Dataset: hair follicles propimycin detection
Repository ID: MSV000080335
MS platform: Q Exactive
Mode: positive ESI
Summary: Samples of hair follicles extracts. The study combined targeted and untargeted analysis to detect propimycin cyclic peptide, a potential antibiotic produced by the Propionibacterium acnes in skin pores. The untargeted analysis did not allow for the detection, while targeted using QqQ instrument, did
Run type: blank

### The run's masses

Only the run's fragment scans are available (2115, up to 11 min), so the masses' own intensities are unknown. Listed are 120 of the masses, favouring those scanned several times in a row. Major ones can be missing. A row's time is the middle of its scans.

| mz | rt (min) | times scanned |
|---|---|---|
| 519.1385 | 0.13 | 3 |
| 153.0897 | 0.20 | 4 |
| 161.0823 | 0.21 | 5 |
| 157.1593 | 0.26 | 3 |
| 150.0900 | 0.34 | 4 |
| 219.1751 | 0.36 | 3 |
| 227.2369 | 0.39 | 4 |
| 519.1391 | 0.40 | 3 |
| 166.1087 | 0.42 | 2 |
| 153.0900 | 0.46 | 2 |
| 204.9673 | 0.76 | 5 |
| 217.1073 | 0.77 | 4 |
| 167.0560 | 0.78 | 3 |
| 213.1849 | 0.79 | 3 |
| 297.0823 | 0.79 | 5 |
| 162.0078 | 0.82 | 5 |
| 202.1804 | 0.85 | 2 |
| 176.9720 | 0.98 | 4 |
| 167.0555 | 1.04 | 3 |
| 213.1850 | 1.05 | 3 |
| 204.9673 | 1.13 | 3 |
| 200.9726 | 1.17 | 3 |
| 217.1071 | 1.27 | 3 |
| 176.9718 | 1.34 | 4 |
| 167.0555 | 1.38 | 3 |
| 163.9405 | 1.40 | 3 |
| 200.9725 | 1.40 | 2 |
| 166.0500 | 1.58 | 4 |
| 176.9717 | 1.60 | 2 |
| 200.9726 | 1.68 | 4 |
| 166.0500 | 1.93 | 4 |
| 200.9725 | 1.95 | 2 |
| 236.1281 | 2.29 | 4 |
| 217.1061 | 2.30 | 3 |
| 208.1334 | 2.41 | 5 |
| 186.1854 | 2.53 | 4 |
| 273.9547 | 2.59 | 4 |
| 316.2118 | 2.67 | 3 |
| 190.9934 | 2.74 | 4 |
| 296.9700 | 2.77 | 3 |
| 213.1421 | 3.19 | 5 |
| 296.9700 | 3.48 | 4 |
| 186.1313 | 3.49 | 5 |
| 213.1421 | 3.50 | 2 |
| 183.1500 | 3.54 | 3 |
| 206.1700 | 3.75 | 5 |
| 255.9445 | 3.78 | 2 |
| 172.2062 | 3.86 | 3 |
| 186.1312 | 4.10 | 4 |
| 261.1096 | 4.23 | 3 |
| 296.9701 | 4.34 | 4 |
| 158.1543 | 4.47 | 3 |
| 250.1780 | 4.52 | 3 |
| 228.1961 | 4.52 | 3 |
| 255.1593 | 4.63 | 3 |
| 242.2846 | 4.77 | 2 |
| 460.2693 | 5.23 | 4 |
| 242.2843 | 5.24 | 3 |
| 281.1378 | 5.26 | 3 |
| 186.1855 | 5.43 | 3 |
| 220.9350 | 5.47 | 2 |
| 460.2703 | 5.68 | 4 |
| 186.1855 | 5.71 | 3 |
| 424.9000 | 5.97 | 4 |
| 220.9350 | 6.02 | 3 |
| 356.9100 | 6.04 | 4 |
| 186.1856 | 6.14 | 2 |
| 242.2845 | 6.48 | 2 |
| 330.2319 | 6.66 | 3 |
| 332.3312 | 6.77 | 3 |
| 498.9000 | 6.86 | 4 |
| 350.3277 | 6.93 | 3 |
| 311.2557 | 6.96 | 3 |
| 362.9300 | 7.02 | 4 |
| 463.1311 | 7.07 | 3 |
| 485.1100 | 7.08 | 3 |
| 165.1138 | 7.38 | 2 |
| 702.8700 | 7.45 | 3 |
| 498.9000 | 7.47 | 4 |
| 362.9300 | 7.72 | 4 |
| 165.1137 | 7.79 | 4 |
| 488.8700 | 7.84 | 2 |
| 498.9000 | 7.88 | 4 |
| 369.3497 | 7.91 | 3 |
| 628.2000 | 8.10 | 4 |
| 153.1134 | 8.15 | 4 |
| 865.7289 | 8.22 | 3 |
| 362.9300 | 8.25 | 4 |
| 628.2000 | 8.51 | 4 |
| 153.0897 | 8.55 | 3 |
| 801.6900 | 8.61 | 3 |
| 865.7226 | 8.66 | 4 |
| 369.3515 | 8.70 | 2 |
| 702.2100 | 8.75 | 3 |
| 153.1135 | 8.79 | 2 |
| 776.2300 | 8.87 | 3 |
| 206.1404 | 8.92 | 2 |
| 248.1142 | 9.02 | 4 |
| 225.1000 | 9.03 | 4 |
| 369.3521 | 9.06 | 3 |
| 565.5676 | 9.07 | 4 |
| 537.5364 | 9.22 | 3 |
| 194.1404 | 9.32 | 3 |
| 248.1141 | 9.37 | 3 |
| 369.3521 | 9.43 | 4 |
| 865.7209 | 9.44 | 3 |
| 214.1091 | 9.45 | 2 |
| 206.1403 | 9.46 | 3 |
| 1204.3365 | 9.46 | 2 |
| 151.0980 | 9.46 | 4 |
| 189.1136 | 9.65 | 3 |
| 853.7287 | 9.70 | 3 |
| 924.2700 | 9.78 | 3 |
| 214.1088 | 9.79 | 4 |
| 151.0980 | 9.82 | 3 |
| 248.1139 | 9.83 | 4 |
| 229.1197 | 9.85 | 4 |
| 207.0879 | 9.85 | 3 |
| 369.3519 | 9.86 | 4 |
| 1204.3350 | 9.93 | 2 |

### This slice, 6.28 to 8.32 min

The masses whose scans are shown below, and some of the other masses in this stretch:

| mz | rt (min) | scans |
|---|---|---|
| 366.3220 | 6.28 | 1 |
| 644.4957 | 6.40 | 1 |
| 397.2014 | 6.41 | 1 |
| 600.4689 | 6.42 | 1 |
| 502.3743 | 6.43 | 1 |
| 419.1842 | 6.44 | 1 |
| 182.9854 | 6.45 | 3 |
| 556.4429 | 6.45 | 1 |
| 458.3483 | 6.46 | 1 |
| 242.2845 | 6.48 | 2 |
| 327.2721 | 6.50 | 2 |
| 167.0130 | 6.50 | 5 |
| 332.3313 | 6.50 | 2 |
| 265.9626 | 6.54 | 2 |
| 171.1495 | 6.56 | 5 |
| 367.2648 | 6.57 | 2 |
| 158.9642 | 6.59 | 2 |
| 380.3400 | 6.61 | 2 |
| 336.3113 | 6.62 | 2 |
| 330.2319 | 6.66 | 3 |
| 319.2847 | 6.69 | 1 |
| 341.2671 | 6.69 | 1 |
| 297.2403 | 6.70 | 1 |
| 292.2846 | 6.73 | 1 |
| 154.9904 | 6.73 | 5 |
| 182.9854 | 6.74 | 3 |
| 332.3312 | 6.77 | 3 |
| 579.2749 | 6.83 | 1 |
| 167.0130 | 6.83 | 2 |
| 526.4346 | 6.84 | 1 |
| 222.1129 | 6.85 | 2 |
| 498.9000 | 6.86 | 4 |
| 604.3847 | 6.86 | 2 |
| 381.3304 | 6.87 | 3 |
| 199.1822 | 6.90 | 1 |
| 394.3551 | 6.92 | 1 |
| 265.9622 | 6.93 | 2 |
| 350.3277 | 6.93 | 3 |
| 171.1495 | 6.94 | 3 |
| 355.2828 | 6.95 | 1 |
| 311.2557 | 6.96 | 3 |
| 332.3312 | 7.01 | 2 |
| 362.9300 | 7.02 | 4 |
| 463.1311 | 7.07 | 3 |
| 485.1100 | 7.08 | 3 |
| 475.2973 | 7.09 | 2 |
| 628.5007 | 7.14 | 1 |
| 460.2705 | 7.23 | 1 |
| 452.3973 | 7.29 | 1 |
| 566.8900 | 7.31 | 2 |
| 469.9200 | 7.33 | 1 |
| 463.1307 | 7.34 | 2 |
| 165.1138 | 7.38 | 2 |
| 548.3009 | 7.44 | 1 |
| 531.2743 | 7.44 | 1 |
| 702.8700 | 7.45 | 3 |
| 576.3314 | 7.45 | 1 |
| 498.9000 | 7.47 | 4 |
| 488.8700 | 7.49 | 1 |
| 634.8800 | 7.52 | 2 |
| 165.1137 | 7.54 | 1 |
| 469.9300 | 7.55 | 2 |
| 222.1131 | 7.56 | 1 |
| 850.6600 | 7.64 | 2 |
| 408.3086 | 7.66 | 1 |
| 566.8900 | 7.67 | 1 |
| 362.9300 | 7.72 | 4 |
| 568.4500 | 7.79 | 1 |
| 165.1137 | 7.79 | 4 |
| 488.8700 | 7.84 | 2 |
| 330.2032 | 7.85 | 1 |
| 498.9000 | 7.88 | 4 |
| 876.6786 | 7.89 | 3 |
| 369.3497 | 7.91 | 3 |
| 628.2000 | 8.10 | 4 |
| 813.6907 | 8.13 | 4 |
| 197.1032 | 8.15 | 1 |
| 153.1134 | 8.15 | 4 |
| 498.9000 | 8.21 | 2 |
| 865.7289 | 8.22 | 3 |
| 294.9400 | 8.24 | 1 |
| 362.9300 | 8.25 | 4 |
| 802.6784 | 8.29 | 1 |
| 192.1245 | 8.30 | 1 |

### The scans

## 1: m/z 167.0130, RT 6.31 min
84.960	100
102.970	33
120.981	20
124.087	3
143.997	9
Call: Reads as inorganic or metal-containing ion.

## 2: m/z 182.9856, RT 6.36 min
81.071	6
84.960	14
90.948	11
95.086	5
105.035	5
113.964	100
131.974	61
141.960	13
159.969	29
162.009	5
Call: Reads as inorganic or metal-containing ion.

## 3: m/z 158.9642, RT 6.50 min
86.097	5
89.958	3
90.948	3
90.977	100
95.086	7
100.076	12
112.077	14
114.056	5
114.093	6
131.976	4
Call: Formula: undetermined. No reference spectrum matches.

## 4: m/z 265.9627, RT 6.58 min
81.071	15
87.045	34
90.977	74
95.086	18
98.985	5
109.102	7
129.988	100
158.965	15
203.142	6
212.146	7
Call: Reads as inorganic or metal-containing ion.

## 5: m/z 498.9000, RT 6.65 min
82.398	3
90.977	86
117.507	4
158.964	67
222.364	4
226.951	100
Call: Reads as salt cluster ion.

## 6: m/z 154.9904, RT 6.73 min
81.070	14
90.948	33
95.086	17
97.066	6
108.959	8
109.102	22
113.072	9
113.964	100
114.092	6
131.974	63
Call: Likely iron adduct ion: FeC4H7N2O+.

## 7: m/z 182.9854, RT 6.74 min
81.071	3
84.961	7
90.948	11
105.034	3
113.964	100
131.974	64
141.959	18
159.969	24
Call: Reads as inorganic or metal-containing ion.

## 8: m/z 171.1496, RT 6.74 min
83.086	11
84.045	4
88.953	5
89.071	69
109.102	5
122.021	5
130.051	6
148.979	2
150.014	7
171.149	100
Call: Likely formula C9H18N2O ([M+H]+, ion C9H19N2O+).
Annotated peaks: 171.149: precursor; 109.102: C8H13+; 89.071: C3H9N2O+; 84.045: C4H6NO+; 83.086: C6H11+

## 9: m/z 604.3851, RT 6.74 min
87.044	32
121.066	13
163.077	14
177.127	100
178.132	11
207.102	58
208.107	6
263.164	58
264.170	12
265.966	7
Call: Likely Cc1cc(CCC(=O)OCCOCCOCCOC(=O)CCc2cc(C)c(O)c(C(C)(C)C)c2)cc(C(C)(C)C)c1O (C34H50O8, [M+NH4]+). Class: Benzene and substituted derivatives.
Annotated peaks: 263.164: C16H23O3+ (*CCOC(=O)CCc1cc(C)c(O)c(C(C)(C)C)c1); 207.102: C12H15O3+; 177.127: C12H17O+ (*Cc1cc(C)c(O)c(C(C)(C)C)c1); 121.066: C8H9O+; 87.044: C4H7O2+
Chance of each structure for C34H50O8 [M+NH4]+: Cc1cc(CCC(=O)OCCOCCOCCOC(=O)CCc2cc(C)c(O)c(C(C)(C)C)c2)cc(C(C)(C)C)c1O (85%); something else (15%)

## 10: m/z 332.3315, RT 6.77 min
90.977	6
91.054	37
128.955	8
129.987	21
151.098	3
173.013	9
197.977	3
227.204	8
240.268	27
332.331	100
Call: Likely Benzyl-dimethyl-tetradecylammonium, CCCCCCCCCCCCCC[N+](C)(C)Cc1ccccc1 or a close isomer (C23H42N, [M]+). Class: Benzene and substituted derivatives.
Annotated peaks: 332.331: precursor; 240.268: C16H34N+; 91.054: C7H7+

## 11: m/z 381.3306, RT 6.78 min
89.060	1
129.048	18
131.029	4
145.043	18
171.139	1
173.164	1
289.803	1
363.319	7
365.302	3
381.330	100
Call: Neutral losses: H2O to 363.319. Low-mass fragments fit 89.060 C4H9O2+. Formula: undetermined. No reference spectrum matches.

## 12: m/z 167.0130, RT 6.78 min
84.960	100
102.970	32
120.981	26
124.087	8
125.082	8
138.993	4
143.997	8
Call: Reads as inorganic or metal-containing ion.

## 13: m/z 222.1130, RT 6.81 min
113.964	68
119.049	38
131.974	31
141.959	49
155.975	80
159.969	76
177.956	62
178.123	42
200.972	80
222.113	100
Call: Ion formula probably C12H16NO3+. The call may need more than this one scan. Much of the strong signal is not assigned to this ion.

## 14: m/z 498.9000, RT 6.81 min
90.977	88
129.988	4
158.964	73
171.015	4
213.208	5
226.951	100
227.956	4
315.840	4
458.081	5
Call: Reads as salt cluster ion.

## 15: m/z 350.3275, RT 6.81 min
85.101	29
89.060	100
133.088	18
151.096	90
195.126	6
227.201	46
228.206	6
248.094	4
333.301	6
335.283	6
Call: Tentatively 2-[2-(2-tridecoxyethoxy)ethoxy]ethanol, CCCCCCCCCCCCCOCCOCCOCCO or a related isomer (C19H40O4, [M+NH4]+). Class: Organooxygen compounds.
Annotated peaks: 333.301: C19H41O4+; 151.096: C6H15O4+; 85.101: C6H13+

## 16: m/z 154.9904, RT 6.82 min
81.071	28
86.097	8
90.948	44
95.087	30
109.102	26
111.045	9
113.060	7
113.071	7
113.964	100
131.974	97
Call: Likely iron adduct ion: FeC4H7N2O+.

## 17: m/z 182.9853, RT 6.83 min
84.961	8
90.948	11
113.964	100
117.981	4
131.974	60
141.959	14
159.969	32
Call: Reads as inorganic or metal-containing ion.

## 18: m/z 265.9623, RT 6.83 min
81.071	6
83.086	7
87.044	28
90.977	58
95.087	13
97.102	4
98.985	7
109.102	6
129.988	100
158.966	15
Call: Reads as inorganic or metal-containing ion.

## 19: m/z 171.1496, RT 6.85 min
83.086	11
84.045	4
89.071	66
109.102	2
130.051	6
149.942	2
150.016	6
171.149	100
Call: Likely formula C9H18N2O ([M+H]+, ion C9H19N2O+).
Annotated peaks: 171.149: precursor; 89.071: C3H9N2O+; 84.045: C4H6NO+; 83.086: C6H11+

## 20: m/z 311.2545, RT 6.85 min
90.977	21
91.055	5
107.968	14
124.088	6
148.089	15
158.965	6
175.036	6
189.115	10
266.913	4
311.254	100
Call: Ion formula probably C17H36NaO3+. Another ion of the same compound would help confirm this.

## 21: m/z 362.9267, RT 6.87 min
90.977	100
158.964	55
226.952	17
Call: Reads as salt cluster ion.

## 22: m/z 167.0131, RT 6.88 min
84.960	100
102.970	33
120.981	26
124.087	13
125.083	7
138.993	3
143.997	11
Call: Reads as inorganic or metal-containing ion.

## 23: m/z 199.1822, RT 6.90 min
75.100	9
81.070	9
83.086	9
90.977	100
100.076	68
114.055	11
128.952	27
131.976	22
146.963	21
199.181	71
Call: Ion formula probably C11H23N2O+. The call may need more than this one scan. Much of the strong signal is not assigned to this ion.

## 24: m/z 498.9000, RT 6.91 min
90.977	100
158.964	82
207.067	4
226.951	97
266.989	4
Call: Reads as salt cluster ion.

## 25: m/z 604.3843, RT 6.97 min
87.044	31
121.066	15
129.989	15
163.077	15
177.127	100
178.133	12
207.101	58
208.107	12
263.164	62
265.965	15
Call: Likely Cc1cc(CCC(=O)OCCOCCOCCOC(=O)CCc2cc(C)c(O)c(C(C)(C)C)c2)cc(C(C)(C)C)c1O (C34H50O8, [M+NH4]+). Class: Benzene and substituted derivatives.
Annotated peaks: 263.164: C16H23O3+ (*CCOC(=O)CCc1cc(C)c(O)c(C(C)(C)C)c1); 207.101: C12H15O3+; 177.127: C12H17O+ (*Cc1cc(C)c(O)c(C(C)(C)C)c1); 121.066: C8H9O+; 87.044: C4H7O2+
Chance of each structure for C34H50O8 [M+NH4]+: Cc1cc(CCC(=O)OCCOCCOCCOC(=O)CCc2cc(C)c(O)c(C(C)(C)C)c2)cc(C(C)(C)C)c1O (84%); something else (16%)

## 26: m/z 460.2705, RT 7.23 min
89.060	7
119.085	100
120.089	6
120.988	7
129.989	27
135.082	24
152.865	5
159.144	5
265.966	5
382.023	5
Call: Low-mass fragments fit 119.085 C9H11+, 89.060 C4H9O2+. Formula: undetermined. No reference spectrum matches.

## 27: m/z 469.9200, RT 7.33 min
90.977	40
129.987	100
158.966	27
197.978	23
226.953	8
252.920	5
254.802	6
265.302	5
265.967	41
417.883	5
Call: Reads as inorganic or metal-containing ion.

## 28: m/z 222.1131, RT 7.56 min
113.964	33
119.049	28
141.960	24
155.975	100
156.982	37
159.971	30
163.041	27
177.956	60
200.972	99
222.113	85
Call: Ion formula C12H16NO3+; adduct and structure open. This scan alone may not settle the call. Much of the strong signal is not assigned to this ion.

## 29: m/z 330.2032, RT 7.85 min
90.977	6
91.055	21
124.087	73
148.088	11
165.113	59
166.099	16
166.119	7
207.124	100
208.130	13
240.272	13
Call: Low-mass fragments fit 91.055 C7H7+. Possible markers: 91.055 (benzyl or tropylium). Ranked ion formulas (unconfirmed): C15H28N3O5+, score 0.18. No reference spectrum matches.

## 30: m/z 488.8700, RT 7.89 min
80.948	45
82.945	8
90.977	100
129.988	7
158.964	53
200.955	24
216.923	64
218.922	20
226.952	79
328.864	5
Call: Reads as inorganic or metal-containing ion.

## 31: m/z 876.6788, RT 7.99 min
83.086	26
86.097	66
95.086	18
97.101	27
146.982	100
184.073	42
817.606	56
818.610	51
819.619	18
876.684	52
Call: Likely formula C50H96NO7P ([M+Na]+, ion C50H96NNaO7P+). Class: Glycerophospholipids.
Annotated peaks: 876.684: precursor; 819.619: C47H89NaO7P+; 818.610: C46H86NNaO7P+; 817.606: C47H87NaO7P+; 146.982: C2H5NaO4P+; 97.101: C7H13+; 95.086: C7H11+; 86.097: C5H12N+; 83.086: C6H11+

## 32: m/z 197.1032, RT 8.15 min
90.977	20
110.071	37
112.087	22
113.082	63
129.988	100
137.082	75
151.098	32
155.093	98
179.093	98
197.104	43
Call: Likely formula C8H12N4O2 ([M+H]+, ion C8H13N4O2+).
Annotated peaks: 197.104: precursor; 179.093: C8H11N4O+; 155.093: C6H11N4O+; 151.098: C7H11N4+; 137.082: C6H9N4+; 113.082: C4H9N4+; 112.087: C5H10N3+; 110.071: C5H8N3+

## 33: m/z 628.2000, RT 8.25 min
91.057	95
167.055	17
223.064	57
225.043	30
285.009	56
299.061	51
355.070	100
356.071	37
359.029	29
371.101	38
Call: Reads as siloxane background ion.

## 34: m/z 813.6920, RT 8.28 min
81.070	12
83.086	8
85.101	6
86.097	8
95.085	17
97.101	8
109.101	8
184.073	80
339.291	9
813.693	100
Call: A weak lead: SM 42:2;O2, C47H93N2O6P, [M+H]+. Another ion of the same compound would help confirm this.
Annotated peaks: 813.693: precursor; 184.073: C5H15NO4P+; 109.101: C8H13+; 97.101: C7H13+; 95.085: C7H11+; 86.097: C5H12N+; 85.101: C6H13+; 83.086: C6H11+; 81.070: C6H9+

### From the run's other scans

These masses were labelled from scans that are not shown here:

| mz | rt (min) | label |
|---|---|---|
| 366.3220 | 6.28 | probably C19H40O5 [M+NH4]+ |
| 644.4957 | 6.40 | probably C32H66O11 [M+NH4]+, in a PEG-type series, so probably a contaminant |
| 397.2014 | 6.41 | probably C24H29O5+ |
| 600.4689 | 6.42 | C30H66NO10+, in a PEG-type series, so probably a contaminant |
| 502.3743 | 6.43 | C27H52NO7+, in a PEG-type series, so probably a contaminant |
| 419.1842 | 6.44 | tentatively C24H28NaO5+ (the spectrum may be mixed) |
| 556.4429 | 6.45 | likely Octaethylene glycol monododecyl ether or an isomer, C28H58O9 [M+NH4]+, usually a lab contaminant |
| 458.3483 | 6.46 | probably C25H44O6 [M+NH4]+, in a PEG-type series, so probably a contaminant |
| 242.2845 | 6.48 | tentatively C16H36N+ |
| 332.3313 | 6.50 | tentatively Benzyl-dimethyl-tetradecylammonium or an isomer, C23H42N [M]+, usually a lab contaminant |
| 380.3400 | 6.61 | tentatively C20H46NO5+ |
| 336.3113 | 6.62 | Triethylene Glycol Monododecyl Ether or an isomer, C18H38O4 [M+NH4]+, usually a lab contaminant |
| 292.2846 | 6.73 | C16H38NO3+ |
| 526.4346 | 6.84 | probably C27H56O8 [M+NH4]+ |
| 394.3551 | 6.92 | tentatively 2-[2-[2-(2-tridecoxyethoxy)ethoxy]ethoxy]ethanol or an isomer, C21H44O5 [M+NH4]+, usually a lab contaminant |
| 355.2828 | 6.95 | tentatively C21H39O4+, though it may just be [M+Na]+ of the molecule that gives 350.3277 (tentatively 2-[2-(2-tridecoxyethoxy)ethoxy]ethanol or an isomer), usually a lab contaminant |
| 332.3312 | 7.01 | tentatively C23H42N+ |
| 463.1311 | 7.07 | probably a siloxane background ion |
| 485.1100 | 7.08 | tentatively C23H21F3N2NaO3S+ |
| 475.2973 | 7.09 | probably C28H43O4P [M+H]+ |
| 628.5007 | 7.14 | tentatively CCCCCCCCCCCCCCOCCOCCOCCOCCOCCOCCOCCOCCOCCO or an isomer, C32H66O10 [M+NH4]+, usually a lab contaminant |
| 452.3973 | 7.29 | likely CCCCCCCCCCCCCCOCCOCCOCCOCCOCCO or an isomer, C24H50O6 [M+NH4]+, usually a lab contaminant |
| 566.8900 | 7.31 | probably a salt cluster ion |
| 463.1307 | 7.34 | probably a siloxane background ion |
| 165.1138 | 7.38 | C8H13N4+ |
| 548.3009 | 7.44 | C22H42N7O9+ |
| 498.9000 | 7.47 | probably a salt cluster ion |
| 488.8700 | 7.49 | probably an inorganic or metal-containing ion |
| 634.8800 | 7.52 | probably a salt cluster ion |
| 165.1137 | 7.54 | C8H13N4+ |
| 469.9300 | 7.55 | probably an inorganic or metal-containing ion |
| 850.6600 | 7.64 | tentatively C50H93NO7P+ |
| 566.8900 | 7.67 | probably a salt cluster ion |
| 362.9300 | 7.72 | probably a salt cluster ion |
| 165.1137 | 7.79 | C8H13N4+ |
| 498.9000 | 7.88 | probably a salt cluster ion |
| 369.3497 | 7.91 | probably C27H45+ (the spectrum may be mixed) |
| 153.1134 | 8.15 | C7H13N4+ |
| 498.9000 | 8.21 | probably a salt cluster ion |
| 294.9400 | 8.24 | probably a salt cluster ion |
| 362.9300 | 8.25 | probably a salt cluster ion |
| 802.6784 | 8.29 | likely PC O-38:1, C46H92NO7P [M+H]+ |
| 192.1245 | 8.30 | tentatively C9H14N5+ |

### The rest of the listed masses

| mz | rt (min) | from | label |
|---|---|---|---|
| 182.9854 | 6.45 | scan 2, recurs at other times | probably an inorganic or metal-containing ion (perhaps background, or a peak's tail) |
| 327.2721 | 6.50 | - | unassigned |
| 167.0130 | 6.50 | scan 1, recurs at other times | probably an inorganic or metal-containing ion (perhaps background, or a peak's tail) |
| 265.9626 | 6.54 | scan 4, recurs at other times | probably an inorganic or metal-containing ion (perhaps background, or a peak's tail) |
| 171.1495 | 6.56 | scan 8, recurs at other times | probably C9H18N2O [M+H]+ (perhaps background, or a peak's tail) |
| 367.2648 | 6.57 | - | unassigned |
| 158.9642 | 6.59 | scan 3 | unassigned |
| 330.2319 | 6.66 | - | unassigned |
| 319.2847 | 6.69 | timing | probably [M+H]+ of the molecule that gives 336.3113 (Triethylene Glycol Monododecyl Ether or an isomer), usually a lab contaminant |
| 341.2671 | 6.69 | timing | probably [M+Na]+ of the molecule that gives 336.3113 (Triethylene Glycol Monododecyl Ether or an isomer), usually a lab contaminant |
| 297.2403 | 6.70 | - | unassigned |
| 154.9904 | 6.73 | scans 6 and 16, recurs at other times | probably an iron adduct ion (perhaps background, or a peak's tail) |
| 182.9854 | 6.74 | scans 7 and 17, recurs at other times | probably an inorganic or metal-containing ion (perhaps background, or a peak's tail) |
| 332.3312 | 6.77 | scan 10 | likely Benzyl-dimethyl-tetradecylammonium or an isomer, C23H42N [M]+, usually a lab contaminant |
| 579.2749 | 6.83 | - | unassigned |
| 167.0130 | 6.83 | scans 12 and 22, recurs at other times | probably an inorganic or metal-containing ion (perhaps background, or a peak's tail) |
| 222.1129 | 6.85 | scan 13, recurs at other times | tentatively C12H16NO3+ (the spectrum may be mixed) (perhaps background, or a peak's tail) |
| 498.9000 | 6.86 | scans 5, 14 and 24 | probably a salt cluster ion |
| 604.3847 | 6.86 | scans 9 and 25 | likely Cc1cc(CCC(=O)OCCOCCOCCOC(=O)CCc2cc(C)c(O)c(C(C)(C)C)c2)cc(C(C)(C)C)c1O, C34H50O8 [M+NH4]+, usually a lab contaminant |
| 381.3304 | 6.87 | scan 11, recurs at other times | unassigned (perhaps background, or a peak's tail) |
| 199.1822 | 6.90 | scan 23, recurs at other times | tentatively C11H23N2O+ (the spectrum may be mixed) (perhaps background, or a peak's tail) |
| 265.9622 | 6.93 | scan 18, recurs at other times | probably an inorganic or metal-containing ion (perhaps background, or a peak's tail) |
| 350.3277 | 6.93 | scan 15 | tentatively 2-[2-(2-tridecoxyethoxy)ethoxy]ethanol or an isomer, C19H40O4 [M+NH4]+, usually a lab contaminant |
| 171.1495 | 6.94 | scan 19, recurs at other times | probably C9H18N2O [M+H]+ (perhaps background, or a peak's tail) |
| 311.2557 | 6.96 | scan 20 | tentatively C17H36NaO3+ |
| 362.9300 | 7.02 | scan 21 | probably a salt cluster ion |
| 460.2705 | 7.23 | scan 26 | unassigned |
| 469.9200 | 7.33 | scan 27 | probably an inorganic or metal-containing ion |
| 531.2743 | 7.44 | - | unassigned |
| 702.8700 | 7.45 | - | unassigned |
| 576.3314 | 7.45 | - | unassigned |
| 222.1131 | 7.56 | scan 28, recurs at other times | probably C12H16NO3+ (the spectrum may be mixed) (perhaps background, or a peak's tail) |
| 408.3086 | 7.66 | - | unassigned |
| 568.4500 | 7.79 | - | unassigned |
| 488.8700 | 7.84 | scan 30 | probably an inorganic or metal-containing ion |
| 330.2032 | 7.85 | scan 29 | unassigned |
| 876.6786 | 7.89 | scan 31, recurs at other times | probably C50H96NO7P [M+Na]+ (perhaps background, or a peak's tail) |
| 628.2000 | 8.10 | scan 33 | probably a siloxane background ion |
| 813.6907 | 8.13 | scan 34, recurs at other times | tentatively SM 42:2;O2, C47H93N2O6P [M+H]+ (perhaps background, or a peak's tail) |
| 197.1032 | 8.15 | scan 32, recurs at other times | probably C8H12N4O2 [M+H]+ (perhaps background, or a peak's tail) |
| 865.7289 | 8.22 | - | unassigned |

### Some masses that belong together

- At 6.62 min, 3 masses probably come from one molecule, Triethylene Glycol Monododecyl Ether or an isomer (C18H38O4), usually a lab contaminant: 336.3113 [M+NH4]+, 319.2847 [M+H]+ and 341.2671 [M+Na]+.